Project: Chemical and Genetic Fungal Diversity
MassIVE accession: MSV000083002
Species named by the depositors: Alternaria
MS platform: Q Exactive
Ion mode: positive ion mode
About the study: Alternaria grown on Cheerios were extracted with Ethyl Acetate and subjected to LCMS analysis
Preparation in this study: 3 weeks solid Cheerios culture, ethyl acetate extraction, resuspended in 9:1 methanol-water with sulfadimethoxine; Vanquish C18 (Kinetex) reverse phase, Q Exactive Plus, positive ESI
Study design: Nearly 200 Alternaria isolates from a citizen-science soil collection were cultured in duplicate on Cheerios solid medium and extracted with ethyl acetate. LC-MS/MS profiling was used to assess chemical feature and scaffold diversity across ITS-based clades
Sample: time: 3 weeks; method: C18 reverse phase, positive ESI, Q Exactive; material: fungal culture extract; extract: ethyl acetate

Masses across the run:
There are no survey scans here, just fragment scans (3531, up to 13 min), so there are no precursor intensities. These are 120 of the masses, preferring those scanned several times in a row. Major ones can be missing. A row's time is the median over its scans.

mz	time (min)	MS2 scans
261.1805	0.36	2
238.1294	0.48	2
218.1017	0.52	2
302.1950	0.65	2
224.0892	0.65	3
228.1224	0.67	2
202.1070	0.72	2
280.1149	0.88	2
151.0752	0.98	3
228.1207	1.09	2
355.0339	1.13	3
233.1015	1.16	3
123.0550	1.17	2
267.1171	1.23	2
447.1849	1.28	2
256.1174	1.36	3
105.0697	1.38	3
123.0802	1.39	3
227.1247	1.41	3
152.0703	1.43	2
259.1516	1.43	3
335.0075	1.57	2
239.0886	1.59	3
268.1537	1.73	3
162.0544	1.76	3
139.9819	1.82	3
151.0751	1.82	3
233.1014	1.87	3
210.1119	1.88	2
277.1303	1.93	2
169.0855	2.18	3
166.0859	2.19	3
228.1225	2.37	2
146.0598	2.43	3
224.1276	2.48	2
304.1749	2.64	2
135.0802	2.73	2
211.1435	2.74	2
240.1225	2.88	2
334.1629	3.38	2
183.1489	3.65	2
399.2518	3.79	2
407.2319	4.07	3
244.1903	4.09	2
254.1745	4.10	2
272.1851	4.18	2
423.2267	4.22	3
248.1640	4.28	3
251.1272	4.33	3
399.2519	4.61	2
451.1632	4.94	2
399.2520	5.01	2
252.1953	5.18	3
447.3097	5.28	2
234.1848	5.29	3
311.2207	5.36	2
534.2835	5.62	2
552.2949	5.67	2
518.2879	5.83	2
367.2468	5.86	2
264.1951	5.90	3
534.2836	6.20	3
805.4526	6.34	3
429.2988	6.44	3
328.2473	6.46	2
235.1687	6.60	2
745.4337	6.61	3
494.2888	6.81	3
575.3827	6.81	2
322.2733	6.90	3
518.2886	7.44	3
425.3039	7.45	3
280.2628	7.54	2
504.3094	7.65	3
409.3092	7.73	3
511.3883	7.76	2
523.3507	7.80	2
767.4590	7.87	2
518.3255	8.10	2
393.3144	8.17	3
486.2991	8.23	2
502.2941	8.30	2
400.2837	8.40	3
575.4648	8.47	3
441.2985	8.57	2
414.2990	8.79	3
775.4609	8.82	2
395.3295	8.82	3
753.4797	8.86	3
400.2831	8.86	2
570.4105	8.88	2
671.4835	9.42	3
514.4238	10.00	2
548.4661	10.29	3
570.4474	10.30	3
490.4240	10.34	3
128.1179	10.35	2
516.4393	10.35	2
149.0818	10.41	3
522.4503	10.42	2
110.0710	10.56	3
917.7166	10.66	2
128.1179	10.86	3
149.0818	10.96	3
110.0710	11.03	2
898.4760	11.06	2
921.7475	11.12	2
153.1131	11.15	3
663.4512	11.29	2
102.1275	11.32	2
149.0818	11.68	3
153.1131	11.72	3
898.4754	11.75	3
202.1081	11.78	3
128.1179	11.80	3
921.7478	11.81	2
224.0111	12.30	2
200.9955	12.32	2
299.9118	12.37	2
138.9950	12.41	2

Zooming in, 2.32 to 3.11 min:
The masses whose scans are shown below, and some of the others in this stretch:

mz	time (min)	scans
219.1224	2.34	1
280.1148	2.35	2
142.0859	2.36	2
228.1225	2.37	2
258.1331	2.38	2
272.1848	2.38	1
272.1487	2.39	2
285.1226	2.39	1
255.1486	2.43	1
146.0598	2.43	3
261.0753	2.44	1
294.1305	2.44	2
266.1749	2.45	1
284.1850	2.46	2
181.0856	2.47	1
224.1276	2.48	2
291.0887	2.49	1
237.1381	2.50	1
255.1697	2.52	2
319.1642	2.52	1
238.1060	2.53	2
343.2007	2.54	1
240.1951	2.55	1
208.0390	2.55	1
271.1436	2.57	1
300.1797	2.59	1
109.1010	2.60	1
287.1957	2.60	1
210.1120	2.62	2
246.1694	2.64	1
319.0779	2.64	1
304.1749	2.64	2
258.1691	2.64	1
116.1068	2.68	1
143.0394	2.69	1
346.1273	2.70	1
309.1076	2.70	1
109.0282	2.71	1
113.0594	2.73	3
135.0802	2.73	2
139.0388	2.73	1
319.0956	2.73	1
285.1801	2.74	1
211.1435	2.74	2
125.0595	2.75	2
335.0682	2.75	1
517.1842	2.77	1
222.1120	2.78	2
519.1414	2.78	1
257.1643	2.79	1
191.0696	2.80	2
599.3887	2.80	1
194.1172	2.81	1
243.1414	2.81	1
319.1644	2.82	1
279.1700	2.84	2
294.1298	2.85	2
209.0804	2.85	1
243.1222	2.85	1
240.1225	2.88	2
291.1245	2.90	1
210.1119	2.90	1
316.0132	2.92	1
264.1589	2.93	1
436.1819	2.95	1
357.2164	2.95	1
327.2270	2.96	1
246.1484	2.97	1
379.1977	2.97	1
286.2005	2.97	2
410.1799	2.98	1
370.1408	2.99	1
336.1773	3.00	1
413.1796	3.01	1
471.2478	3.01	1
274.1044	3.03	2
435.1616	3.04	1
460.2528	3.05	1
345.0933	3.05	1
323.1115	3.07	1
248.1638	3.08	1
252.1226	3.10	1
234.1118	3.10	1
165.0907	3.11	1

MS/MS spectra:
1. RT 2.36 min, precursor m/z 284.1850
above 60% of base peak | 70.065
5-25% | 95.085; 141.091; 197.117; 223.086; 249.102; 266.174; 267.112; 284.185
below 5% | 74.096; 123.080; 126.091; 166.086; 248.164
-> C15H25NO4, [M+H]+: *N1C=CCC1 with * = one 11:1;O3 acyl chain or an isomer (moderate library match).
Peaks:
284.185 = C15H26NO4+ (precursor)
266.174 = C15H24NO3+ (loss of H2O)
248.164 = C15H22NO2+ (loss of 2 H2O)
197.117 = C11H17O3+ (loss of C4H9NO)
141.091 = C8H13O2+
126.091 = C7H12NO+
123.080 = C8H11O+
95.085 = C7H11+
70.065 = C4H8N+

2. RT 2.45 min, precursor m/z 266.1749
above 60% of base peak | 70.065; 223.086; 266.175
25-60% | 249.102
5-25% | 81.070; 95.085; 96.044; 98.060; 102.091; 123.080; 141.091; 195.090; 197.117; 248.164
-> Ion formula C15H24NO3+; adduct and structure open. Confidence 1.00.
Peaks:
266.175 = C15H24NO3+ (precursor)
248.164 = C15H22NO2+ (loss of H2O)
197.117 = C11H17O3+ (loss of C4H7N)
141.091 = C8H13O2+
123.080 = C8H11O+
102.091 = C5H12NO+
98.060 = C5H8NO+
96.044 = C5H6NO+
95.085 = C7H11+
81.070 = C6H9+
70.065 = C4H8N+

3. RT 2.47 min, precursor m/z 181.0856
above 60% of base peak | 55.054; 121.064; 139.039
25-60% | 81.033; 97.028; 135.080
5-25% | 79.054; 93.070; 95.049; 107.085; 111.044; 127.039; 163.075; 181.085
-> Ion formula C10H13O3+; adduct and structure open. Confidence 1.00.
Peaks:
181.085 = C10H13O3+ (precursor)
163.075 = C10H11O2+ (loss of H2O)
139.039 = C7H7O3+ (loss of C3H6)
135.080 = C9H11O+ (loss of CH2O2)
127.039 = C6H7O3+ (loss of C4H6)
121.064 = C8H9O+ (loss of C2H4O2)
111.044 = C6H7O2+ (loss of C4H6O)
107.085 = C8H11+ (loss of C2H2O3)
97.028 = C5H5O2+ (loss of C5H8O)
95.049 = C6H7O+ (loss of C4H6O2)
93.070 = C7H9+ (loss of C3H4O3)
81.033 = C5H5O+
79.054 = C6H7+
55.054 = C4H7+

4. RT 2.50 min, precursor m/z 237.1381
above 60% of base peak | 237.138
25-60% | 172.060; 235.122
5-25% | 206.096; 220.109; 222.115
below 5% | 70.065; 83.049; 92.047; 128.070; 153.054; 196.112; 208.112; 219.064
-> Ion formula C16H17N2+; adduct and structure open.

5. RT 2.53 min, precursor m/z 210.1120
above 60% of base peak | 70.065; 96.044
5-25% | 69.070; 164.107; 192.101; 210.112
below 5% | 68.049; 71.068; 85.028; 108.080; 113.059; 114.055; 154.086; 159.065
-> Ion formula C11H16NO3+; adduct and structure open. Confidence 1.00.
Peaks:
210.112 = C11H16NO3+ (precursor)
192.101 = C11H14NO2+ (loss of H2O)
164.107 = C10H14NO+ (loss of CH2O2)
113.059 = C6H9O2+ (loss of C5H7NO)
96.044 = C5H6NO+
85.028 = C4H5O2+
70.065 = C4H8N+
69.070 = C5H9+

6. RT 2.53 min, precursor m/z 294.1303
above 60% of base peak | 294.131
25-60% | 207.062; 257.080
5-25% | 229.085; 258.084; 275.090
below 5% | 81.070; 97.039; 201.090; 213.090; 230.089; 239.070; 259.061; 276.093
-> Small ions: 97.039 C4H5N2O+, 81.070 C6H9+. No formula scored well. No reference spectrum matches.

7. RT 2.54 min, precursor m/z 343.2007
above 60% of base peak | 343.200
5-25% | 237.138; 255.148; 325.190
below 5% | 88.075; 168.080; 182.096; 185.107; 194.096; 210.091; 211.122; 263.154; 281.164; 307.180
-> Ion C20H27N2O3+, likely [M+H]+ of C20H26N2O3; structure open. Confidence 0.97.
Peaks:
343.200 = C20H27N2O3+ (precursor)
325.190 = C20H25N2O2+ (loss of H2O)
307.180 = C20H23N2O+ (loss of 2 H2O)
281.164 = C18H21N2O+ (loss of C2H6O2)
263.154 = C18H19N2+
255.148 = C16H19N2O+ (loss of C4H8O2)
237.138 = C16H17N2+
211.122 = C14H15N2+
210.091 = C14H12NO+
194.096 = C14H12N+
185.107 = C12H13N2+
182.096 = C13H12N+
168.080 = C12H10N+
88.075 = C4H10NO+

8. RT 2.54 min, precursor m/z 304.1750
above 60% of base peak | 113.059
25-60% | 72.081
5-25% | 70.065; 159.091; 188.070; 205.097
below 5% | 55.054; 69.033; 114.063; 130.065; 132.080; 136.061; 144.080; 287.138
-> Ion formula C14H26NO6+; adduct and structure open. Confidence 0.91.
Peaks:
188.070 = C11H10NO2+
113.059 = C6H9O2+

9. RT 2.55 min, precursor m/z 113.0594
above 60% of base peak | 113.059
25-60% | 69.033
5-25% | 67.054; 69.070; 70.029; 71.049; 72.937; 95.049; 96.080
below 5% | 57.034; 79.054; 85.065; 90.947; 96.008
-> Ion formula C6H9O2+; adduct and structure open. Possibly formed in the source. Confidence 1.00.
Peaks:
113.059 = C6H9O2+ (precursor)
95.049 = C6H7O+ (loss of H2O)
85.065 = C5H9O+ (loss of CO)
71.049 = C4H7O+ (loss of C2H2O)
69.070 = C5H9+ (loss of CO2)
69.033 = C4H5O+ (loss of C2H4O)
67.054 = C5H7+ (loss of CH2O2)
57.034 = C3H5O+ (loss of C3H4O)

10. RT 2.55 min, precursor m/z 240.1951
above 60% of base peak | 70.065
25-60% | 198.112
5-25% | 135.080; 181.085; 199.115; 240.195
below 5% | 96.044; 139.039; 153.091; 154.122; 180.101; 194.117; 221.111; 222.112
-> Ion C14H26NO2+, likely [M+H]+ of C14H25NO2; structure open. Confidence 0.80.
Peaks:
240.195 = C14H26NO2+ (precursor)
70.065 = C4H8N+

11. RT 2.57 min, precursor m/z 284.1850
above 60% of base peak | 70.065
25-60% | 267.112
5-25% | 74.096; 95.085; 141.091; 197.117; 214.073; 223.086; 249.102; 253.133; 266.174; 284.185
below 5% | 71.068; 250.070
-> Ion formula C15H26NO4+; adduct and structure open. Confidence 1.00.
Peaks:
284.185 = C15H26NO4+ (precursor)
266.174 = C15H24NO3+ (loss of H2O)
197.117 = C11H17O3+ (loss of C4H9NO)
141.091 = C8H13O2+
95.085 = C7H11+
74.096 = C4H12N+
70.065 = C4H8N+

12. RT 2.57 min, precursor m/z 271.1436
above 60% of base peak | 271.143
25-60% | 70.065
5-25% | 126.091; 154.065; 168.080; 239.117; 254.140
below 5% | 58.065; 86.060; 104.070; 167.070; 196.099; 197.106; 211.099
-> Ion C16H19N2O2+, likely [M+H]+ of C16H18N2O2; structure open. Confidence 0.90.
Peaks:
271.143 = C16H19N2O2+ (precursor)
254.140 = C16H18N2O+•
239.117 = C15H15N2O+ (loss of CH4O)
211.099 = C14H13NO+•
197.106 = C13H13N2+ (loss of C3H6O2)
168.080 = C12H10N+
154.065 = C11H8N+
126.091 = C7H12NO+
104.070 = C4H10NO2+
86.060 = C4H8NO+
70.065 = C4H8N+
58.065 = C3H8N+

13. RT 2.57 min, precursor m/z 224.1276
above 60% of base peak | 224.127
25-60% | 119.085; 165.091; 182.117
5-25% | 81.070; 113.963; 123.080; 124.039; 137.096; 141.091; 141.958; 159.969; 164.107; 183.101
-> Ion formula C12H18NO3+; adduct and structure open. Confidence 0.99.
Peaks:
224.127 = C12H18NO3+ (precursor)
183.101 = C10H15O3+ (loss of C2H3N)
182.117 = C10H16NO2+ (loss of C2H2O)
165.091 = C10H13O2+ (loss of C2H5NO)
164.107 = C10H14NO+ (loss of C2H4O2)
141.091 = C8H13O2+ (loss of C4H5NO)
137.096 = C9H13O+ (loss of C3H5NO2)
124.039 = C6H6NO2+
123.080 = C8H11O+
119.085 = C9H11+
81.070 = C6H9+

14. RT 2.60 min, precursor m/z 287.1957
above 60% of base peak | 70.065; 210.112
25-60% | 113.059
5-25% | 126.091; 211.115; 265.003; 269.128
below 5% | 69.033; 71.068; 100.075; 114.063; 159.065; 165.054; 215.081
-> Ion formula C14H27N2O4+; adduct and structure open. Another ion of the same compound would help confirm this. Confidence 0.92.
Peaks:
210.112 = C11H16NO3+
126.091 = C7H12NO+
113.059 = C6H9O2+
70.065 = C4H8N+

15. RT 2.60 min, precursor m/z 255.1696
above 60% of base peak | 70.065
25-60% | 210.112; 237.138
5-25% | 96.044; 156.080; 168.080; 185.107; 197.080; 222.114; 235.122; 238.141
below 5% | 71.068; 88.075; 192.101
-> Ion C13H23N2O3+, likely [M+NH4]+ of C13H19NO3; structure open. Confidence 0.77.
Peaks:
210.112 = C11H16NO3+ (loss of C2H7N)
192.101 = C11H14NO2+
185.107 = C12H13N2+
156.080 = C11H10N+
96.044 = C5H6NO+
88.075 = C4H10NO+
70.065 = C4H8N+

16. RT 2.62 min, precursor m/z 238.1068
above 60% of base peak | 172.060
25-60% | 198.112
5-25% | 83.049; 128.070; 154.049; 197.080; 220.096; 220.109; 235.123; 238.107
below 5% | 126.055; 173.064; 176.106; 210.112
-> Tentative composition C12H16NO4+. Confidence 0.80.
Peaks:
238.107 = C12H16NO4+ (precursor)
220.096 = C12H14NO3+ (loss of H2O)
197.080 = C10H13O4+ (loss of C2H3N)
172.060 = C7H10NO4+ (loss of C5H6)
154.049 = C7H8NO3+ (loss of C5H8O)
128.070 = C6H10NO2+
83.049 = C5H7O+

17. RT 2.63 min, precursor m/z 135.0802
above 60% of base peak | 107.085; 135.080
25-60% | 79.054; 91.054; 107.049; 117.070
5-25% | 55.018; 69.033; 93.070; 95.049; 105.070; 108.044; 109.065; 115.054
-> Ion formula C9H11O+; adduct and structure open. Confidence 1.00.
Peaks:
135.080 = C9H11O+ (precursor)
117.070 = C9H9+ (loss of H2O)
109.065 = C7H9O+ (loss of C2H2)
107.085 = C8H11+ (loss of CO)
107.049 = C7H7O+ (loss of C2H4)
105.070 = C8H9+ (loss of CH2O)
95.049 = C6H7O+ (loss of C3H4)
93.070 = C7H9+ (loss of C2H2O)
91.054 = C7H7+ (loss of C2H4O)
79.054 = C6H7+ (loss of C3H4O)
69.033 = C4H5O+ (loss of C5H6)
55.018 = C3H3O+ (loss of C6H8)

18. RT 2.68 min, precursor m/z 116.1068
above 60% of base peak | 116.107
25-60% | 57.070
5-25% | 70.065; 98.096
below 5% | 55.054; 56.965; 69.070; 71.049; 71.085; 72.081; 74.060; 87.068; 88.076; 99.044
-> Ion formula C6H14NO+; adduct and structure open. Confidence 1.00.
Peaks:
116.107 = C6H14NO+ (precursor)
98.096 = C6H12N+ (loss of H2O)
88.076 = C4H10NO+ (loss of C2H4)
74.060 = C3H8NO+ (loss of C3H6)
72.081 = C4H10N+ (loss of C2H4O)
71.049 = C4H7O+ (loss of C2H7N)
70.065 = C4H8N+ (loss of C2H6O)
69.070 = C5H9+ (loss of CH5NO)
57.070 = C4H9+ (loss of C2H5NO)

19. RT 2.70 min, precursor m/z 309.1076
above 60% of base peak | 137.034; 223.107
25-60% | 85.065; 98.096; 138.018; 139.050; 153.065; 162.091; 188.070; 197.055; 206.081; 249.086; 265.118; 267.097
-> Tentative composition C14H17N2O6+. Another ion of the same compound would help confirm this. Confidence 0.59.
Peaks:
267.097 = C12H15N2O5+ (loss of C2H2O)
265.118 = C13H17N2O4+ (loss of CO2)
249.086 = C12H13N2O4+ (loss of C2H4O2)
223.107 = C11H15N2O3+ (loss of C3H2O3)
206.081 = C11H12NO3+
197.055 = C8H9N2O4+
188.070 = C11H10NO2+
162.091 = C10H12NO+
153.065 = C7H9N2O2+
139.050 = C6H7N2O2+
138.018 = C6H4NO3+
137.034 = C6H5N2O2+
98.096 = C6H12N+
85.065 = C5H9O+

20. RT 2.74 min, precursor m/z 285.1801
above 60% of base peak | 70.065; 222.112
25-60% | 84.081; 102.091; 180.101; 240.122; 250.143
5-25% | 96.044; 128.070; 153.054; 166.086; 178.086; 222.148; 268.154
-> Ion C14H25N2O4+, likely [M+NH4]+ of C14H21NO4; structure open. Confidence 0.99.
Peaks:
268.154 = C14H22NO4+ (loss of NH3)
250.143 = C14H20NO3+ (loss of H2O + NH3)
240.122 = C12H18NO4+ (loss of C2H7N)
222.148 = C13H20NO2+ (loss of CH5NO2)
222.112 = C12H16NO3+
180.101 = C10H14NO2+
166.086 = C9H12NO2+
153.054 = C8H9O3+
128.070 = C6H10NO2+
102.091 = C5H12NO+
96.044 = C5H6NO+
84.081 = C5H10N+
70.065 = C4H8N+

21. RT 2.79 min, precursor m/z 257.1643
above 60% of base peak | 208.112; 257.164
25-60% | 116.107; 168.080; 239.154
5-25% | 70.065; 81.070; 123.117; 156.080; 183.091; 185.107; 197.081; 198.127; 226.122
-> Ion C16H21N2O+, likely [M+H]+ of C16H20N2O; structure open. Confidence 0.99.
Peaks:
257.164 = C16H21N2O+ (precursor)
239.154 = C16H19N2+ (loss of H2O)
226.122 = C15H16NO+ (loss of CH5N)
208.112 = C15H14N+
198.127 = C14H16N+ (loss of C2H5NO)
185.107 = C12H13N2+ (loss of C4H8O)
183.091 = C12H11N2+ (loss of C4H10O)
168.080 = C12H10N+ (loss of C4H11NO)
156.080 = C11H10N+
123.117 = C9H15+
116.107 = C6H14NO+
81.070 = C6H9+
70.065 = C4H8N+
Ranked candidates for C16H20N2O [M+H]+:
0.17 Chanoclavine-I, CNC1Cc2c[nH]c3cccc(c23)C1C=C(C)CO
0.06 Fumigaclavine B, CC1CN(C)C2Cc3c[nH]c4cccc(c34)C2C1O
0.04 Paliclavine, C=C(C)C(O)C1c2cccc3[nH]cc(c23)CC1NC
0.73 other

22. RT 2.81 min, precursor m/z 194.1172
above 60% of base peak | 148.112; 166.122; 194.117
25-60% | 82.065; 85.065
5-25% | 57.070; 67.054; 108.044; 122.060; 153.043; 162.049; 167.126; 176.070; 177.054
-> Ion formula C11H16NO2+; adduct and structure open. Confidence 0.99.
Peaks:
194.117 = C11H16NO2+ (precursor)
166.122 = C10H16NO+ (loss of CO)
148.112 = C10H14N+ (loss of CH2O2)
122.060 = C7H8NO+ (loss of C4H8O)
108.044 = C6H6NO+ (loss of C5H10O)
85.065 = C5H9O+
82.065 = C5H8N+
67.054 = C5H7+
57.070 = C4H9+

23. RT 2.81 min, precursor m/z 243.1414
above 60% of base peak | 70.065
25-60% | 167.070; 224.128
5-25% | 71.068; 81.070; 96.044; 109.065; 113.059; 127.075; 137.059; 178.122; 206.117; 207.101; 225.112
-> Small ions: 127.075 C7H11O2+, 113.059 C6H9O2+, 109.065 C7H9O+, 81.070 C6H9+, 70.065 C4H8N+. No formula scored well. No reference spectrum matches.

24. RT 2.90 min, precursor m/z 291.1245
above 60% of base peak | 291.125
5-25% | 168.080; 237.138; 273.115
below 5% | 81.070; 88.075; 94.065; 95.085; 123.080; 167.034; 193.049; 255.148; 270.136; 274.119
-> Ion C16H20ClN2O+, likely [M+H]+ of C16H19ClN2O; structure open. Confidence 0.92.
Peaks:
291.125 = C16H20ClN2O+ (precursor)
273.115 = C16H18ClN2+ (loss of H2O)
255.148 = C16H19N2O+ (loss of HCl)
237.138 = C16H17N2+
168.080 = C12H10N+
123.080 = C8H11O+
95.085 = C7H11+
94.065 = C6H8N+
88.075 = C4H10NO+
81.070 = C6H9+

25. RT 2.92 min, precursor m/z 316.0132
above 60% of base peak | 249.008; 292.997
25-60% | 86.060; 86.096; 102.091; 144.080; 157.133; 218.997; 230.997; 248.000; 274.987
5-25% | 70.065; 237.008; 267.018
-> Small ions: 102.091 C5H12NO+, 86.096 C5H12N+, 86.060 C4H8NO+, 70.065 C4H8N+. No formula scored well. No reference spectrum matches.

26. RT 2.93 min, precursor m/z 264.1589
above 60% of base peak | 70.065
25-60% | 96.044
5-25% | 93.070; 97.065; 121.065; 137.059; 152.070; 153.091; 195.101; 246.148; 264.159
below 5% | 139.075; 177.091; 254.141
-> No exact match. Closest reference: *N1C=CCC1 with * = one 11:1;O3 acyl chain ([M+H-H2O]+ 266.1751), shifted by -2.0157 (-H2). That gives C15H22NO3+. Treat the relationship as a lead only.
Peaks:
264.159 = C15H22NO3+ (precursor)
246.148 = C15H20NO2+ (loss of H2O)
195.101 = C11H15O3+ (loss of C4H7N)
177.091 = C11H13O2+ (loss of C4H9NO)
152.070 = C8H10NO2+
139.075 = C8H11O2+
121.065 = C8H9O+
97.065 = C6H9O+
96.044 = C5H6NO+
93.070 = C7H9+
70.065 = C4H8N+

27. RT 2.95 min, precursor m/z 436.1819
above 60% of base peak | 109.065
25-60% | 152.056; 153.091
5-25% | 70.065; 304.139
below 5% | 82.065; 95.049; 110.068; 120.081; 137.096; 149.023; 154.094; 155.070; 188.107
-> Small ions: 109.065 C7H9O+, 70.065 C4H8N+. No formula scored well. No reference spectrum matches.

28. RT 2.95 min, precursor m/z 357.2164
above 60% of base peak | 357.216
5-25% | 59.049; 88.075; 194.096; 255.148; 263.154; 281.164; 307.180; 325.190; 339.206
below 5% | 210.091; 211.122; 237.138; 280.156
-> Ion C21H29N2O3+, likely [M+H]+ of C21H28N2O3; structure open. Confidence 0.90.
Peaks:
357.216 = C21H29N2O3+ (precursor)
339.206 = C21H27N2O2+ (loss of H2O)
325.190 = C20H25N2O2+ (loss of CH4O)
307.180 = C20H23N2O+
281.164 = C18H21N2O+ (loss of C3H8O2)
280.156 = C18H20N2O+•
263.154 = C18H19N2+
255.148 = C16H19N2O+
237.138 = C16H17N2+
211.122 = C14H15N2+
210.091 = C14H12NO+
194.096 = C14H12N+
88.075 = C4H10NO+
59.049 = C3H7O+

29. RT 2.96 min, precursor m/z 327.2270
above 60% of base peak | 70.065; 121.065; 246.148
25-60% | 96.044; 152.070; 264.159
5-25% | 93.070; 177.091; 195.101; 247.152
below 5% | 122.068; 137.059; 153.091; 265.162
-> Ion C17H31N2O4+, likely [M+NH4]+ of C17H27NO4; structure open. Confidence 0.73.
Peaks:
264.159 = C15H22NO3+
246.148 = C15H20NO2+
195.101 = C11H15O3+
177.091 = C11H13O2+
153.091 = C9H13O2+
152.070 = C8H10NO2+
121.065 = C8H9O+
96.044 = C5H6NO+
93.070 = C7H9+
70.065 = C4H8N+

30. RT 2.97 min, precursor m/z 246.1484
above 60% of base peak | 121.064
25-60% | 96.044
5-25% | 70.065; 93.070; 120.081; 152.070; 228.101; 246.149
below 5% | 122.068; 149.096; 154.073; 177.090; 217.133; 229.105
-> Ion C15H20NO2+, likely [M+H]+ of C15H19NO2; structure open. Confidence 0.77.
Peaks:
246.149 = C15H20NO2+ (precursor)
152.070 = C8H10NO2+ (loss of C7H10)
121.064 = C8H9O+
120.081 = C8H10N+
96.044 = C5H6NO+
93.070 = C7H9+
70.065 = C4H8N+
Ranked candidates for C15H19NO2 [M+H]+:
0.16 CC=CC=CC=CC(=O)C(C)C(=O)N1C=CCC1 (in silico)
0.84 other

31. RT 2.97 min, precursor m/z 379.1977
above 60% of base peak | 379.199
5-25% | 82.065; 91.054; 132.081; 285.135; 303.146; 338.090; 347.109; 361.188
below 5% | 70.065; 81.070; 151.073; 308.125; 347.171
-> Comes out with scan 28, and the two masses fit one molecule, C21H28N2O3, as [M+H]+ there and [M+Na]+ here. So this ion is probably C21H28N2NaO3+.
Peaks:
379.199 = C21H28N2NaO3+ (precursor)
361.188 = C21H26N2NaO2+ (loss of H2O)
347.171 = C20H24N2NaO2+ (loss of CH4O)
308.125 = C17H19NNaO3+ (loss of C4H9N)
303.146 = C18H20N2NaO+ (loss of C3H8O2)
151.073 = C7H12NaO2+
132.081 = C9H10N+
91.054 = C7H7+
82.065 = C5H8N+
81.070 = C6H9+
70.065 = C4H8N+

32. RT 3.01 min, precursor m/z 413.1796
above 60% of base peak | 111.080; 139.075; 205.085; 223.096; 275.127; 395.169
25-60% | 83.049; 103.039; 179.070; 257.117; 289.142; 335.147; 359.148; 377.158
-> Ion C20H29O9+, likely [M+H]+ of C20H28O9; structure open. Confidence 0.80.
Peaks:
395.169 = C20H27O8+ (loss of H2O)
377.158 = C20H25O7+ (loss of 2 H2O)
359.148 = C20H23O6+ (loss of 3 H2O)
335.147 = C18H23O6+ (loss of C2H6O3)
289.142 = C17H21O4+
275.127 = C16H19O4+
223.096 = C12H15O4+
205.085 = C12H13O3+
179.070 = C10H11O3+
139.075 = C8H11O2+
111.080 = C7H11O+
103.039 = C4H7O3+
83.049 = C5H7O+

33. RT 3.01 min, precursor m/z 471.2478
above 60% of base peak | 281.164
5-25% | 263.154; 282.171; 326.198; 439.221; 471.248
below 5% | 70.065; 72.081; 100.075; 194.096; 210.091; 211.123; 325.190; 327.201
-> Mass differences fit CH4O to 439.221. Formula candidates: C26H35N2O6+ 0.56. If C26H35N2O6+: fragment formulas: 439.221 C25H31N2O5+, 281.164 C18H21N2O+, 263.154 C18H19N2+, 211.123 C14H15N2+. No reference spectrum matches.

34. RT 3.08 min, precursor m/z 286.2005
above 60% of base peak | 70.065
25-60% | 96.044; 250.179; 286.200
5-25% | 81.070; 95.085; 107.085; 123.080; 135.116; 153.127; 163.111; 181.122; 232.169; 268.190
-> Ion formula C15H28NO4+; adduct and structure open. Confidence 1.00.
Peaks:
286.200 = C15H28NO4+ (precursor)
268.190 = C15H26NO3+ (loss of H2O)
250.179 = C15H24NO2+ (loss of 2 H2O)
232.169 = C15H22NO+ (loss of 3 H2O)
181.122 = C11H17O2+
153.127 = C10H17O+
135.116 = C10H15+
123.080 = C8H11O+
107.085 = C8H11+
96.044 = C5H6NO+
95.085 = C7H11+
81.070 = C6H9+
70.065 = C4H8N+

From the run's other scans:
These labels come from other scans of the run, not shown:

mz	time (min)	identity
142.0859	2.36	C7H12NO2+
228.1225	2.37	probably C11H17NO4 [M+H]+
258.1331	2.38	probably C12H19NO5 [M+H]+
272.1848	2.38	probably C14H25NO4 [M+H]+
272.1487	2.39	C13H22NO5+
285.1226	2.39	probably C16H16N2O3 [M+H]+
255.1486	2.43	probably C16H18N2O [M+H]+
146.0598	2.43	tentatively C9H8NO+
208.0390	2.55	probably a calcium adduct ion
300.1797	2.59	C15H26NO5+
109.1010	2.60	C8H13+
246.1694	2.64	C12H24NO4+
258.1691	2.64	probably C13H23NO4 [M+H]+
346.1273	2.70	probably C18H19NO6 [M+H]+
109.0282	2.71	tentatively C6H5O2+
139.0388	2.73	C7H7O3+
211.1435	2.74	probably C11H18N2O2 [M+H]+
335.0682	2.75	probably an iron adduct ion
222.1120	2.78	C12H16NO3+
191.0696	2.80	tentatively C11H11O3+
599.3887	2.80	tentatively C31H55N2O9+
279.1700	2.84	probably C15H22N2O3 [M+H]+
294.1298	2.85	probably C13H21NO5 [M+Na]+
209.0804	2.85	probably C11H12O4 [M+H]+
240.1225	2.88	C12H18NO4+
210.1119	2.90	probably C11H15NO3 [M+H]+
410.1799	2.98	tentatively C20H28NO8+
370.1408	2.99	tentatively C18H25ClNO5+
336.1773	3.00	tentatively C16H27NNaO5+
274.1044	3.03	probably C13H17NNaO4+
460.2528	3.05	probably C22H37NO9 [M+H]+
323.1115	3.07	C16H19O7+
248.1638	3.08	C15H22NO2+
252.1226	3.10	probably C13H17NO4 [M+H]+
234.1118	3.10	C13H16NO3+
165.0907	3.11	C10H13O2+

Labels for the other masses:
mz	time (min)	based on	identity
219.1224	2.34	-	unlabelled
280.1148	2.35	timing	probably [M+Na]+ of the molecule that gives 258.1331 (C12H19NO5)
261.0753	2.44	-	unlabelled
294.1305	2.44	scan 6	unlabelled
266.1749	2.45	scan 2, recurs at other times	C15H24NO3+ (perhaps background, or a peak's tail)
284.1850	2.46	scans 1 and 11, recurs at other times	probably C15H25NO4 [M+H]+ (perhaps background, or a peak's tail)
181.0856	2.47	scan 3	C10H13O3+
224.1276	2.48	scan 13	C12H18NO3+
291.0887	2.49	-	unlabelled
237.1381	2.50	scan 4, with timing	probably [M+H-H2O]+ of the molecule that gives 255.1486 (C16H18N2O)
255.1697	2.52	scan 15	probably C13H19NO3 [M+NH4]+
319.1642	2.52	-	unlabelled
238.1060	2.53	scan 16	tentatively C12H16NO4+
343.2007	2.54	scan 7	probably C20H26N2O3 [M+H]+
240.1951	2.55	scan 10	probably C14H25NO2 [M+H]+
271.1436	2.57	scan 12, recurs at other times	probably C16H18N2O2 [M+H]+ (perhaps background, or a peak's tail)
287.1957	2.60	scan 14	probably C14H27N2O4+
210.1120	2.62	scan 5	C11H16NO3+
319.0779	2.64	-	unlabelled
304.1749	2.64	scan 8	C14H26NO6+
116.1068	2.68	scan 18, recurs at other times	C6H14NO+ (perhaps background, or a peak's tail)
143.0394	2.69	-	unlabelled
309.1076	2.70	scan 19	tentatively C14H17N2O6+
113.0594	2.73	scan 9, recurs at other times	C6H9O2+ (perhaps background, or a peak's tail)
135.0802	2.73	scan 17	C9H11O+
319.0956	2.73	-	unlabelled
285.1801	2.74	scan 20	probably C14H21NO4 [M+NH4]+
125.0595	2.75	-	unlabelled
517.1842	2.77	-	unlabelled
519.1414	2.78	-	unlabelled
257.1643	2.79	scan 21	probably C16H20N2O [M+H]+
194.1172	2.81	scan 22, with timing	probably [M+H-NH3]+ of the molecule that gives 211.1435 (C11H18N2O2)
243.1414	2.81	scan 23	unlabelled
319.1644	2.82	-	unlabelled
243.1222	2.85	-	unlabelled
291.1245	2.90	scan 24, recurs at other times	probably C16H19ClN2O [M+H]+ (perhaps background, or a peak's tail)
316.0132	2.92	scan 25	unlabelled
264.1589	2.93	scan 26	C15H22NO3+
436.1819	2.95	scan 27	unlabelled
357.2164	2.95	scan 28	probably C21H28N2O3 [M+H]+
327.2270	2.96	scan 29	probably C17H27NO4 [M+NH4]+
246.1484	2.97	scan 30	probably C15H19NO2 [M+H]+
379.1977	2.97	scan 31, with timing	probably [M+Na]+ of the molecule that gives 357.2164 (C21H28N2O3)
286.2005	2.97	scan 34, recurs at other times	C15H28NO4+ (perhaps background, or a peak's tail)
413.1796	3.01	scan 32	probably C20H28O9 [M+H]+
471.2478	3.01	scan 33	unlabelled
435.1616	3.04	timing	probably [M+Na]+ of the molecule that gives 413.1796 (C20H28O9)
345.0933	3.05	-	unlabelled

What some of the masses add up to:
- At 2.38 min, 2 masses probably come from one molecule, C12H19NO5: 258.1331 [M+H]+ and 280.1148 [M+Na]+.
- At 2.43 min, 2 masses probably come from one molecule, C16H18N2O: 255.1486 [M+H]+ and 237.1381 [M+H-H2O]+.
- At 2.74 min, 2 masses probably come from one molecule, C11H18N2O2: 211.1435 [M+H]+ and 194.1172 [M+H-NH3]+.
- At 2.95 min, 2 masses probably come from one molecule, C21H28N2O3: 357.2164 [M+H]+ and 379.1977 [M+Na]+.
- At 3.01 min, 2 masses probably come from one molecule, C20H28O9: 413.1796 [M+H]+ and 435.1616 [M+Na]+.